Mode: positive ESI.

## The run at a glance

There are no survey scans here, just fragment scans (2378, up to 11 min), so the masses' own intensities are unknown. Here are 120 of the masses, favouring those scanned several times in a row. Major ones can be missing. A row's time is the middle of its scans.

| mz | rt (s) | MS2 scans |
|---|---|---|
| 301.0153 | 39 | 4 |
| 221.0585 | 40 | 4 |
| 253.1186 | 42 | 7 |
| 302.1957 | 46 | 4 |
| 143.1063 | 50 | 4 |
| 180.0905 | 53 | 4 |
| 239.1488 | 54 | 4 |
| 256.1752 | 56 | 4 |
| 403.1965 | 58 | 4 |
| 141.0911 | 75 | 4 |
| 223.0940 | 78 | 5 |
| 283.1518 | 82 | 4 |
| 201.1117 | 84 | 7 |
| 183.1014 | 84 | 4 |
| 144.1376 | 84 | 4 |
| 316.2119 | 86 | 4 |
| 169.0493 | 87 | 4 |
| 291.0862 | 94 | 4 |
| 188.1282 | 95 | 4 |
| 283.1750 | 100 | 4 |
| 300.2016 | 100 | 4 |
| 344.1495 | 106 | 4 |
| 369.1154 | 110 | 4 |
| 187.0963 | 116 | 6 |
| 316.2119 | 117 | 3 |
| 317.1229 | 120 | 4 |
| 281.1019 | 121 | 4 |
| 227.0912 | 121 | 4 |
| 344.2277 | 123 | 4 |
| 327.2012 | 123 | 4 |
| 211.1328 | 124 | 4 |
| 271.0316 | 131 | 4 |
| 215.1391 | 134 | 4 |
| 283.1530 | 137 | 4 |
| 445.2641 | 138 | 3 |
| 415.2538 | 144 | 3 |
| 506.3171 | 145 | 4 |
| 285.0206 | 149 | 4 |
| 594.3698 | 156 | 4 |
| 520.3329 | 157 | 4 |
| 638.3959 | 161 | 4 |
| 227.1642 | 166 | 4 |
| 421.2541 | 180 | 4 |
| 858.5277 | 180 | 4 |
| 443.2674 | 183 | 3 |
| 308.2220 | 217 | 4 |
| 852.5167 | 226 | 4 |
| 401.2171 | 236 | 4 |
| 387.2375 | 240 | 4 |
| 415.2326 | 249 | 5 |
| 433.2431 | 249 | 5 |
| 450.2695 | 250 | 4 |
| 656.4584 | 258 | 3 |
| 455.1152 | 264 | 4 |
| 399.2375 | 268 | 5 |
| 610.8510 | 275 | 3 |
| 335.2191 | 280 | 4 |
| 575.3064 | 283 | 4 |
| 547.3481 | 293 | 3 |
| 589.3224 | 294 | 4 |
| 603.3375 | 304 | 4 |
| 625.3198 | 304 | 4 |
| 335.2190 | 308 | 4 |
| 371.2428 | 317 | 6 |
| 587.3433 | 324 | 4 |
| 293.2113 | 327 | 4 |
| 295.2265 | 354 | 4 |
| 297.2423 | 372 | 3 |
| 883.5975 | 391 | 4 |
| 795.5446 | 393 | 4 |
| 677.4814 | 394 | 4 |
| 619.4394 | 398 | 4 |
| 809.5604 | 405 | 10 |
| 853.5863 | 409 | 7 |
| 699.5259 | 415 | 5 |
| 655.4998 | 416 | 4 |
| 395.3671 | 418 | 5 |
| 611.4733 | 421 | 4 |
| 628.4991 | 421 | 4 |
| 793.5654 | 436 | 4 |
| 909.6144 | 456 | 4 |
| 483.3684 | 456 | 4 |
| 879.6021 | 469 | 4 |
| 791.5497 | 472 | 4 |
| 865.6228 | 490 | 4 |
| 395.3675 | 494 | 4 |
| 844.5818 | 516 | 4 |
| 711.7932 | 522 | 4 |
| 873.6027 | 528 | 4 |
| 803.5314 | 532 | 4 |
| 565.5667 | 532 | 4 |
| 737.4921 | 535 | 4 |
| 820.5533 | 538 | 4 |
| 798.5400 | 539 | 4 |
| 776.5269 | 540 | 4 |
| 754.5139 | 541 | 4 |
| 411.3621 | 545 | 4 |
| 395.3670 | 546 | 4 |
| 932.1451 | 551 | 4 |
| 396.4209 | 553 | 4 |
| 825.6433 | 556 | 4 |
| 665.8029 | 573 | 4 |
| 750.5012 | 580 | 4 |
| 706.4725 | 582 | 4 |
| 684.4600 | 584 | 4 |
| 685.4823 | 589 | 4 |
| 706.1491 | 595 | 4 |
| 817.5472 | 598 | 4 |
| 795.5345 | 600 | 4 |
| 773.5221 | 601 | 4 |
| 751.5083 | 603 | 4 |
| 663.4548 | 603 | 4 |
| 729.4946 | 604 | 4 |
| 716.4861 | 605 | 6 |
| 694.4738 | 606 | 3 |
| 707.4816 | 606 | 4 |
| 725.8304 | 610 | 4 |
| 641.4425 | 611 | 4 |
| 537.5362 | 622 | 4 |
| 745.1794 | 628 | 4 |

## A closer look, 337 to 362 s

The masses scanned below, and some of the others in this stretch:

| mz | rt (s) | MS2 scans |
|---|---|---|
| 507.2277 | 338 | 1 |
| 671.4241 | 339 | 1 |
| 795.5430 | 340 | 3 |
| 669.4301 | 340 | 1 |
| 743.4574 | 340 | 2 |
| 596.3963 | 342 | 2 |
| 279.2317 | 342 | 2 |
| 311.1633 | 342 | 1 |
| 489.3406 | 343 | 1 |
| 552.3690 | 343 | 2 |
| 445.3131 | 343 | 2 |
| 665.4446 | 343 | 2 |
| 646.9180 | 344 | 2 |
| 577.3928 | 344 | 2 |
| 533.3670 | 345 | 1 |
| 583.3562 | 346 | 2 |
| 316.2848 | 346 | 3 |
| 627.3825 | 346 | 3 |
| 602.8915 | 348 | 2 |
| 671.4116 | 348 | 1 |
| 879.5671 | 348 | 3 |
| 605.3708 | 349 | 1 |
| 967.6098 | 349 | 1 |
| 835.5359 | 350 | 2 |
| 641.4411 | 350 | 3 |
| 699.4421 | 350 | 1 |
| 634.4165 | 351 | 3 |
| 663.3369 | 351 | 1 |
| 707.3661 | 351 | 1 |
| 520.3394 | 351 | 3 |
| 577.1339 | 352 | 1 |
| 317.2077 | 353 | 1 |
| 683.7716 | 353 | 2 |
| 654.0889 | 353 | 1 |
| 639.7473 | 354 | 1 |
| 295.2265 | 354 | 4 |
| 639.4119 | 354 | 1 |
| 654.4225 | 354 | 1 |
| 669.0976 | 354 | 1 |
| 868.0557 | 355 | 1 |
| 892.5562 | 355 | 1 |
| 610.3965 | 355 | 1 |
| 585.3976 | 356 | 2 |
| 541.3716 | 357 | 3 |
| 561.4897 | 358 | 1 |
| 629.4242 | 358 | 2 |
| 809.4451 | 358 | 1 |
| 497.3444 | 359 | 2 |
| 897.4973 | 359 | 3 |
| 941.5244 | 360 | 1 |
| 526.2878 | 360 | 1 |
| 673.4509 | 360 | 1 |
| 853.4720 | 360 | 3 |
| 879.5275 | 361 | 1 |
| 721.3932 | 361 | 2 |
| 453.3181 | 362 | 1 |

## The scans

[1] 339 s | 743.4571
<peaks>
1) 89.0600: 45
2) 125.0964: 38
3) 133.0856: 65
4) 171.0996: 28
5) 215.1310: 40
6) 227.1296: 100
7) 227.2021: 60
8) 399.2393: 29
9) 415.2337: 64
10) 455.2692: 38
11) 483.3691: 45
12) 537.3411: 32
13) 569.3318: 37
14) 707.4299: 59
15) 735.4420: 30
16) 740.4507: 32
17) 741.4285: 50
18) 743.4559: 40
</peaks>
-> By mass alone: 125.0964 C8H13O+, 89.0600 C4H9O2+. Possible markers: 89.0600 (polyethylene glycol unit). No confident formula. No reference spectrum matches.

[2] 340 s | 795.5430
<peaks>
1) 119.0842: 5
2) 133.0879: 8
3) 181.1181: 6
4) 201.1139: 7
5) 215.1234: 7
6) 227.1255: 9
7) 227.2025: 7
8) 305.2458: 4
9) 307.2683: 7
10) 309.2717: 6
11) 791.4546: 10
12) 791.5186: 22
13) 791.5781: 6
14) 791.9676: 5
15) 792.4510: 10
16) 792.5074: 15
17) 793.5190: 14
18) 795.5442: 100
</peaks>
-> Composition C39H80NaO14+; not identified further. Another ion of the same compound would help confirm this.

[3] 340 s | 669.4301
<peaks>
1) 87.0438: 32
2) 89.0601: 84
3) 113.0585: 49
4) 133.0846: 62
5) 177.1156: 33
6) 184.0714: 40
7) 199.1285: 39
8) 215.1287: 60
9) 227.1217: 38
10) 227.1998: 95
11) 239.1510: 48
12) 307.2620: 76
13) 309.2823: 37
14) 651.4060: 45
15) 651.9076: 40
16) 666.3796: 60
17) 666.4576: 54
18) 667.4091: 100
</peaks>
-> By mass alone: 89.0601 C4H9O2+, 87.0438 C4H7O2+. Possible markers: 89.0601 (polyethylene glycol unit). No confident formula. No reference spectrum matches.

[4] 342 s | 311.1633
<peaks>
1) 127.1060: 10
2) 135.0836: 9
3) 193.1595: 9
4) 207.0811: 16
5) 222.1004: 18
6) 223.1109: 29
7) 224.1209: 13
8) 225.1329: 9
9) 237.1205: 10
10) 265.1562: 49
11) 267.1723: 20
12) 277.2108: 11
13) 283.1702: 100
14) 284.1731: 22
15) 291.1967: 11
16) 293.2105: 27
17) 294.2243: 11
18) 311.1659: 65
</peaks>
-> Mass differences fit CO2 to 267.1723. No confident formula. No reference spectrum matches.

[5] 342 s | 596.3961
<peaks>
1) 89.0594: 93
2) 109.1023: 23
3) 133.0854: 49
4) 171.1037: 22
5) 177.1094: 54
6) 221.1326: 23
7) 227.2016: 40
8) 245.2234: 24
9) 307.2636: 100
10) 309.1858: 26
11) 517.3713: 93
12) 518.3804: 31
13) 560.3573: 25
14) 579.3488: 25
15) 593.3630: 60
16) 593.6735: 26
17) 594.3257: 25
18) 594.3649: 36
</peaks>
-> By mass alone: 89.0594 C4H9O2+. Possible markers: 89.0594 (polyethylene glycol unit). No confident formula. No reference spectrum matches.

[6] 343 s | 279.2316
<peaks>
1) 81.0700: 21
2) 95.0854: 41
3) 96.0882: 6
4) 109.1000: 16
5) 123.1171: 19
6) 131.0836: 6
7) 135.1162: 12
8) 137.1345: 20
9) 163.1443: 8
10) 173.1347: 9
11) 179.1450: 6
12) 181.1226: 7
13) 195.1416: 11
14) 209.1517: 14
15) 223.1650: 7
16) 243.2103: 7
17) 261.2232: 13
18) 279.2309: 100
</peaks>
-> Composition C18H31O2+; not identified further. This scan alone may not settle the call.

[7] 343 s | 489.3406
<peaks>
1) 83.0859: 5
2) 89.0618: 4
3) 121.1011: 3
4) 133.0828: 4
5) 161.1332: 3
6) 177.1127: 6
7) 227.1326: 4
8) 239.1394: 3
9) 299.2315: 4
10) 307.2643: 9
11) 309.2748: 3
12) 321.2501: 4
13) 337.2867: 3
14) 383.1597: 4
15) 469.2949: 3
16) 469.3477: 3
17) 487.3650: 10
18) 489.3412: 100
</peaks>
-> Ion formula probably C24H50NaO8+. Another ion of the same compound would help confirm this.

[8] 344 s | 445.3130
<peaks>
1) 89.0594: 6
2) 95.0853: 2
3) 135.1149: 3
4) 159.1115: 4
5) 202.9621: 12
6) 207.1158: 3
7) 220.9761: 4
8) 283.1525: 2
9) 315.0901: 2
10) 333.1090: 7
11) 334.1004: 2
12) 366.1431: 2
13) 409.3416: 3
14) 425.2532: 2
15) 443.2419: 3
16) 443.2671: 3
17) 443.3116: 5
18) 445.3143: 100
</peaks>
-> Composition C22H46NaO7+; not identified further. Another ion of the same compound would help confirm this.

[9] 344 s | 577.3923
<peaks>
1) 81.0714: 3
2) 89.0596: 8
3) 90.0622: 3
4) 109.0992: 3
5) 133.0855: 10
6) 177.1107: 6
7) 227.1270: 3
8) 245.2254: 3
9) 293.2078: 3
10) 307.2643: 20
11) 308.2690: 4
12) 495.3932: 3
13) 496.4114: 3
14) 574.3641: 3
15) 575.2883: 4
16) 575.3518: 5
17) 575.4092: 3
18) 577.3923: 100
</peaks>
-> By mass alone: 89.0596 C4H9O2+. Possible markers: 89.0596 (polyethylene glycol unit). No confident formula. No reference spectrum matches.

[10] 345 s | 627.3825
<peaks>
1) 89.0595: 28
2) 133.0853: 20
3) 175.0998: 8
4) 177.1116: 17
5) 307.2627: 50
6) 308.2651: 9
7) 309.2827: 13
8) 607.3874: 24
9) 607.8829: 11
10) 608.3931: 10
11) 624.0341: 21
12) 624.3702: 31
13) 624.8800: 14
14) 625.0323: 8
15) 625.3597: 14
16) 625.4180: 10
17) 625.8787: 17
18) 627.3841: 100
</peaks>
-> By mass alone: 89.0595 C4H9O2+. Possible markers: 89.0595 (polyethylene glycol unit). No confident formula. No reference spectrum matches.

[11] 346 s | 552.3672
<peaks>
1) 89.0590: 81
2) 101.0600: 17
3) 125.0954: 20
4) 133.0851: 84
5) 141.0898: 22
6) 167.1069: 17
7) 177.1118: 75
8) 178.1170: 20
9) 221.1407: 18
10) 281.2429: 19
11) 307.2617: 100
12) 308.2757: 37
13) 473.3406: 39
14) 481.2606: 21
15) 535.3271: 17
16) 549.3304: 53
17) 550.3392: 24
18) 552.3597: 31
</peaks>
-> By mass alone: 167.1069 C10H15O2+, 101.0600 C5H9O2+, 89.0590 C4H9O2+. Possible markers: 89.0590 (polyethylene glycol unit). No confident formula. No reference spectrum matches.

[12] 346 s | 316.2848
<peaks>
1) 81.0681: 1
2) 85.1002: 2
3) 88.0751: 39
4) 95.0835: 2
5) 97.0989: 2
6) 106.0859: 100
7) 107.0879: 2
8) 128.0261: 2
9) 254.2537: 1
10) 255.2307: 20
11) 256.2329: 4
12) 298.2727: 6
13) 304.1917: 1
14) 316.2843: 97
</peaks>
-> [M+H]+ of C18H37NO3; probably N,N-bis(2-hydroxyethyl)tetradecanamide, CCCCCCCCCCCCCC(=O)N(CCO)CCO or a near isomer. (p = 0.73).
Assigned peaks:
  316.2843 C18H38NO3+ precursor
  298.2727 C18H36NO2+ (loss of H2O)
  255.2307 C16H31O2+ (loss of C2H7NO)
  106.0859 C4H12NO2+
  88.0751 C4H10NO+

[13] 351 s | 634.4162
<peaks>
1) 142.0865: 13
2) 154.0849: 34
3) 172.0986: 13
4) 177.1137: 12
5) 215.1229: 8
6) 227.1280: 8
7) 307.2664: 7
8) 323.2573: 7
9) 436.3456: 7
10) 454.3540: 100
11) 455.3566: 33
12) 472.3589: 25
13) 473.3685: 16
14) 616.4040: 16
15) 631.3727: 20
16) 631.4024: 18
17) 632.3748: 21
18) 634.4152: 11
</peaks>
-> Mass differences fit H2O to 616.4040. By mass alone: 142.0865 C7H12NO2+. No confident formula. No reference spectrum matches.

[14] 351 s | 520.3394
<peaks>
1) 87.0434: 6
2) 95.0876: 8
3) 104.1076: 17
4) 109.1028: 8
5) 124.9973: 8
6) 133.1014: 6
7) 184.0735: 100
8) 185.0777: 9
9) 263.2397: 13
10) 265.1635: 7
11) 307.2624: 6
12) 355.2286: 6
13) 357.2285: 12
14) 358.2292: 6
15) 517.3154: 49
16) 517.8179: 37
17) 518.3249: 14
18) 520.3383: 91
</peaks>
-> lysophosphatidylcholine; LPC 18:2; C26H50NO7P; [M+H]+.
Assigned peaks:
  520.3383 C26H51NO7P+ precursor
  307.2624 C20H35O2+
  184.0735 C5H15NO4P+
  104.1076 C5H14NO+
  87.0434 C4H7O2+

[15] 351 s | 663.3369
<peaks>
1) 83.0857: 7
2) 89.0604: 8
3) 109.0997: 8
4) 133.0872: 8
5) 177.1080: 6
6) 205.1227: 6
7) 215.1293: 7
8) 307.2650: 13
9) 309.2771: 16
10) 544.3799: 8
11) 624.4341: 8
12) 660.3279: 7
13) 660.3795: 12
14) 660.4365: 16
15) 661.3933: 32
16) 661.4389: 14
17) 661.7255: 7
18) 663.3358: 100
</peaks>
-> By mass alone: 83.0857 C6H11+. No confident formula. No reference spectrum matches.

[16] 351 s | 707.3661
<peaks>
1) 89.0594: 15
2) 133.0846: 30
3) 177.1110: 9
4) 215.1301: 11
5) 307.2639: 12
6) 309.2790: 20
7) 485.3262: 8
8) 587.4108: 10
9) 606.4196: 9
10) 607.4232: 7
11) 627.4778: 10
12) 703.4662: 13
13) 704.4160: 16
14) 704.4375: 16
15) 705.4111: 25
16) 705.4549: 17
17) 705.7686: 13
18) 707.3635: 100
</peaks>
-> By mass alone: 89.0594 C4H9O2+. Possible markers: 89.0594 (polyethylene glycol unit). No confident formula. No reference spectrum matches.

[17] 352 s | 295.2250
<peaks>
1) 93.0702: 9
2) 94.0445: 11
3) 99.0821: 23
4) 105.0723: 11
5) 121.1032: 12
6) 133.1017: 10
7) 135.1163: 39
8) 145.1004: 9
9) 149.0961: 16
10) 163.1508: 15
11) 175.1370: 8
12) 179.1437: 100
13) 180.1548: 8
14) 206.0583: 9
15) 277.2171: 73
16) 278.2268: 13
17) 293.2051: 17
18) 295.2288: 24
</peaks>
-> By mass alone: 149.0961 C10H13O+, 135.1163 C10H15+, 93.0702 C7H9+. No confident formula. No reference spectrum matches.

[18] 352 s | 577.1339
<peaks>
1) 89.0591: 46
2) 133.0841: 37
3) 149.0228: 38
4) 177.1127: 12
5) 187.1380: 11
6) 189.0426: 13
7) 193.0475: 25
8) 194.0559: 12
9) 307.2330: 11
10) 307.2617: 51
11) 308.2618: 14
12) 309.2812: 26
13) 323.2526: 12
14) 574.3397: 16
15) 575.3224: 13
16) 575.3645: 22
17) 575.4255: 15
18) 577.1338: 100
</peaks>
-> Ion formula probably C30H25O12+. Much of the strong signal is not assigned to this ion.

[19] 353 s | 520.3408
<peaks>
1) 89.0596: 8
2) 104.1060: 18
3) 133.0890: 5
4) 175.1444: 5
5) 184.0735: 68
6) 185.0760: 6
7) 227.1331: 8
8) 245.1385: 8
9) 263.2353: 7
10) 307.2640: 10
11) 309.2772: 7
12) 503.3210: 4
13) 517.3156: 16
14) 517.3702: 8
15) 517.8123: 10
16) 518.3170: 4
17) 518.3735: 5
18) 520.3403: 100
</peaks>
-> lysophosphatidylcholine; LPC 18:2; C26H50NO7P; [M+H]+.
Assigned peaks:
  520.3403 C26H51NO7P+ precursor
  309.2772 C20H37O2+
  184.0735 C5H15NO4P+
  104.1060 C5H14NO+

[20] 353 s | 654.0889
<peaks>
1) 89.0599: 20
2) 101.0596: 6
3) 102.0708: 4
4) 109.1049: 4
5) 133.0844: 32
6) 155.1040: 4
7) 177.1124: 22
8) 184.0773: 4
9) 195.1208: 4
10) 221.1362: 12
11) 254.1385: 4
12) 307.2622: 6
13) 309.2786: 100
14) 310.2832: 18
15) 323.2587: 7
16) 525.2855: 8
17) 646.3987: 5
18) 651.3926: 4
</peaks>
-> By mass alone: 101.0596 C5H9O2+, 89.0599 C4H9O2+. Possible markers: 89.0599 (polyethylene glycol unit). No confident formula. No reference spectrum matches.

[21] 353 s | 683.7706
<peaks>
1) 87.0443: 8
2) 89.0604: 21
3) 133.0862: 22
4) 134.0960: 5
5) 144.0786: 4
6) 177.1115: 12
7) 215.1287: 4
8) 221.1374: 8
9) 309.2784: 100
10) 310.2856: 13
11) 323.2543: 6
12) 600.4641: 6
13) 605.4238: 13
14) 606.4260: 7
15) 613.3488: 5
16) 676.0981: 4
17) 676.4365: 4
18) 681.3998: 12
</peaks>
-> By mass alone: 87.0443 C4H7O2+. No confident formula. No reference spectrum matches.

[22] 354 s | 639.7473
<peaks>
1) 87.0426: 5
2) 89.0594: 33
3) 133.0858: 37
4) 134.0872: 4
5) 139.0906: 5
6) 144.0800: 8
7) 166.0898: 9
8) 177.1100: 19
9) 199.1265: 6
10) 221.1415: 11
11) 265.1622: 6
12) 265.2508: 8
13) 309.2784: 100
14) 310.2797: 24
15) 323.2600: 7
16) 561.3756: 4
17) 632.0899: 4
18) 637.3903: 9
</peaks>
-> By mass alone: 144.0800 C10H10N+, 89.0594 C4H9O2+. Possible markers: 89.0594 (polyethylene glycol unit). No confident formula. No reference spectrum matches.

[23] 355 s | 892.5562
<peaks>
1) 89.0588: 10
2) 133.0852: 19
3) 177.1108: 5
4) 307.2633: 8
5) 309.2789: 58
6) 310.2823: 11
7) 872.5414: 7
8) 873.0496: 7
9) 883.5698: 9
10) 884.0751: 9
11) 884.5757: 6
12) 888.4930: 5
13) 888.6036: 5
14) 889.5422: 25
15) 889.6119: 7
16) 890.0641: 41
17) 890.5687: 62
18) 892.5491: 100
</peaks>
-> No confident formula. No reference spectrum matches.

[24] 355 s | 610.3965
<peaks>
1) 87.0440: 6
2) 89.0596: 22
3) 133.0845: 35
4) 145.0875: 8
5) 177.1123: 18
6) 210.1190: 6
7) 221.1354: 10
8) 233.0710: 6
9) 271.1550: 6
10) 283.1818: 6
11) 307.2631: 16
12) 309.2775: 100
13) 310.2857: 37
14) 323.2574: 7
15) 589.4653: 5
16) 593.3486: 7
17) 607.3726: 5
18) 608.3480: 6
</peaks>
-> By mass alone: 89.0596 C4H9O2+, 87.0440 C4H7O2+. Possible markers: 89.0596 (polyethylene glycol unit). No confident formula. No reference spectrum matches.

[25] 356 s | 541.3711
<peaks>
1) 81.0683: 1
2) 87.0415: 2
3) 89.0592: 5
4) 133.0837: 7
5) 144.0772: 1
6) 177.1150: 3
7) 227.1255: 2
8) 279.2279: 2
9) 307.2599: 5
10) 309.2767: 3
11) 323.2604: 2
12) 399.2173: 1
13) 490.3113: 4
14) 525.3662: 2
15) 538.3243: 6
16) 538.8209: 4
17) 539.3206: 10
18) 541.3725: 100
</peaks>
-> By mass alone: 89.0592 C4H9O2+. Possible markers: 89.0592 (polyethylene glycol unit). No confident formula. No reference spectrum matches.

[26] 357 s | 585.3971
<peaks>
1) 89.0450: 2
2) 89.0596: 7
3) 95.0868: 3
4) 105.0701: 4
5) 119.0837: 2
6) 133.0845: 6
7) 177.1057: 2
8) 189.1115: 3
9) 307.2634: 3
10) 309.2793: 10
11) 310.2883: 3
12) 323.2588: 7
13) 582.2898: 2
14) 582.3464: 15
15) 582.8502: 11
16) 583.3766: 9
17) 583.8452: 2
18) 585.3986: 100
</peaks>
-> By mass alone: 105.0701 C8H9+, 89.0596 C4H9O2+. Possible markers: 89.0596 (polyethylene glycol unit). No confident formula. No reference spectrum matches.

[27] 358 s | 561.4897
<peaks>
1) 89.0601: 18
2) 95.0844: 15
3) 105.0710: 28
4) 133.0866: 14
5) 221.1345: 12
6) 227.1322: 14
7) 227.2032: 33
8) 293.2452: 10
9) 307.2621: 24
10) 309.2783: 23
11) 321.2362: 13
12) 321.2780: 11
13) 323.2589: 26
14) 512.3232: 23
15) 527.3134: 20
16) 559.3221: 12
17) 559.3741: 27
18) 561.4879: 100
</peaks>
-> Ion formula probably C36H65O4+. This scan alone may not settle the call.

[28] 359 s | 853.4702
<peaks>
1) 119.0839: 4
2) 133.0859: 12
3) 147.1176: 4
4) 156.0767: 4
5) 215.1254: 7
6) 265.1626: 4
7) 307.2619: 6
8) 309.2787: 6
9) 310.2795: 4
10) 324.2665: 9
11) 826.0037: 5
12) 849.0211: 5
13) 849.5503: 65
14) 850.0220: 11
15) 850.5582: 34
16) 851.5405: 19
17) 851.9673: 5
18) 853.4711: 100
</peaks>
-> By mass alone: 156.0767 C6H10N3O2+. No confident formula. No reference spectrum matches.

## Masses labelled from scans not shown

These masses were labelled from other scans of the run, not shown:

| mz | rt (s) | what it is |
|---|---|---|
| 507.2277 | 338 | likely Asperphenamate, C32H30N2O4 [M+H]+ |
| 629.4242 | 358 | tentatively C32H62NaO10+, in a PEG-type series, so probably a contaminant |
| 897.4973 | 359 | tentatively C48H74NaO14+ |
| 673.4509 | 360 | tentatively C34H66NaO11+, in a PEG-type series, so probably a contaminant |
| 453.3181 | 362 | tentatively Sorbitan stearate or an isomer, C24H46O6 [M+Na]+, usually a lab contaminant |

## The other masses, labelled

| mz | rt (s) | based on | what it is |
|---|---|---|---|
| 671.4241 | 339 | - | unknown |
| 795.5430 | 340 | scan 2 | probably C39H80NaO14+ |
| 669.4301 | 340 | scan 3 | unknown |
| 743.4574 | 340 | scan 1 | unknown |
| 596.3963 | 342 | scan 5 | unknown |
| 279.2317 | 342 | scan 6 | probably C18H31O2+ |
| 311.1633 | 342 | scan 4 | unknown |
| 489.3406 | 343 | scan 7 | tentatively C24H50NaO8+ |
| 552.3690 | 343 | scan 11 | unknown |
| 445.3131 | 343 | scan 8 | probably C22H46NaO7+ |
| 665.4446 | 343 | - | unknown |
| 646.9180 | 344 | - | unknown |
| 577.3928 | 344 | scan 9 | unknown |
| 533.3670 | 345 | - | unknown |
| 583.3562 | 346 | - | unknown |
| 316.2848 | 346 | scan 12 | likely N,N-bis(2-hydroxyethyl)tetradecanamide or an isomer, C18H37NO3 [M+H]+, usually a lab contaminant |
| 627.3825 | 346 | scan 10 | unknown |
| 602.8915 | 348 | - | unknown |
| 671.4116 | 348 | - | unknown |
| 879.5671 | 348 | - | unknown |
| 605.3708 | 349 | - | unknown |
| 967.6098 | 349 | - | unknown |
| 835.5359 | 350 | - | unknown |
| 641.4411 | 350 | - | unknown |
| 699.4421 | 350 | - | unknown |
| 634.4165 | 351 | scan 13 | unknown |
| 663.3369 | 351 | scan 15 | unknown |
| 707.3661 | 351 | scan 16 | unknown |
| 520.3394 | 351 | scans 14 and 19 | LPC 18:2, C26H50NO7P [M+H]+ |
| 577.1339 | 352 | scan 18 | tentatively C30H25O12+ (the spectrum may be mixed) |
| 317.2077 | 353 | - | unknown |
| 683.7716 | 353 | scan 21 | unknown |
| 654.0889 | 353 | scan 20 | unknown |
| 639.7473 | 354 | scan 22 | unknown |
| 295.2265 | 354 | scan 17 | unknown |
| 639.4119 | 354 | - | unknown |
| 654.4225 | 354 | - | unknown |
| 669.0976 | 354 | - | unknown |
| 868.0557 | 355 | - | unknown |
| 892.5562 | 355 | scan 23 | unknown |
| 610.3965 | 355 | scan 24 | unknown |
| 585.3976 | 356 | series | probably a PEG-type polymer or detergent, in a series 44.026 Da apart in neutral mass |
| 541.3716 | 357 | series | probably a PEG-type polymer or detergent, in a series 44.026 Da apart in neutral mass |
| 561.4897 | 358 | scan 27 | tentatively C36H65O4+ |
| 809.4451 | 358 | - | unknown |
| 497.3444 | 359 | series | probably a PEG-type polymer or detergent, in a series 44.026 Da apart in neutral mass |
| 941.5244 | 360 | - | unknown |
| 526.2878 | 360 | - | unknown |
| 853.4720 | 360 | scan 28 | unknown |
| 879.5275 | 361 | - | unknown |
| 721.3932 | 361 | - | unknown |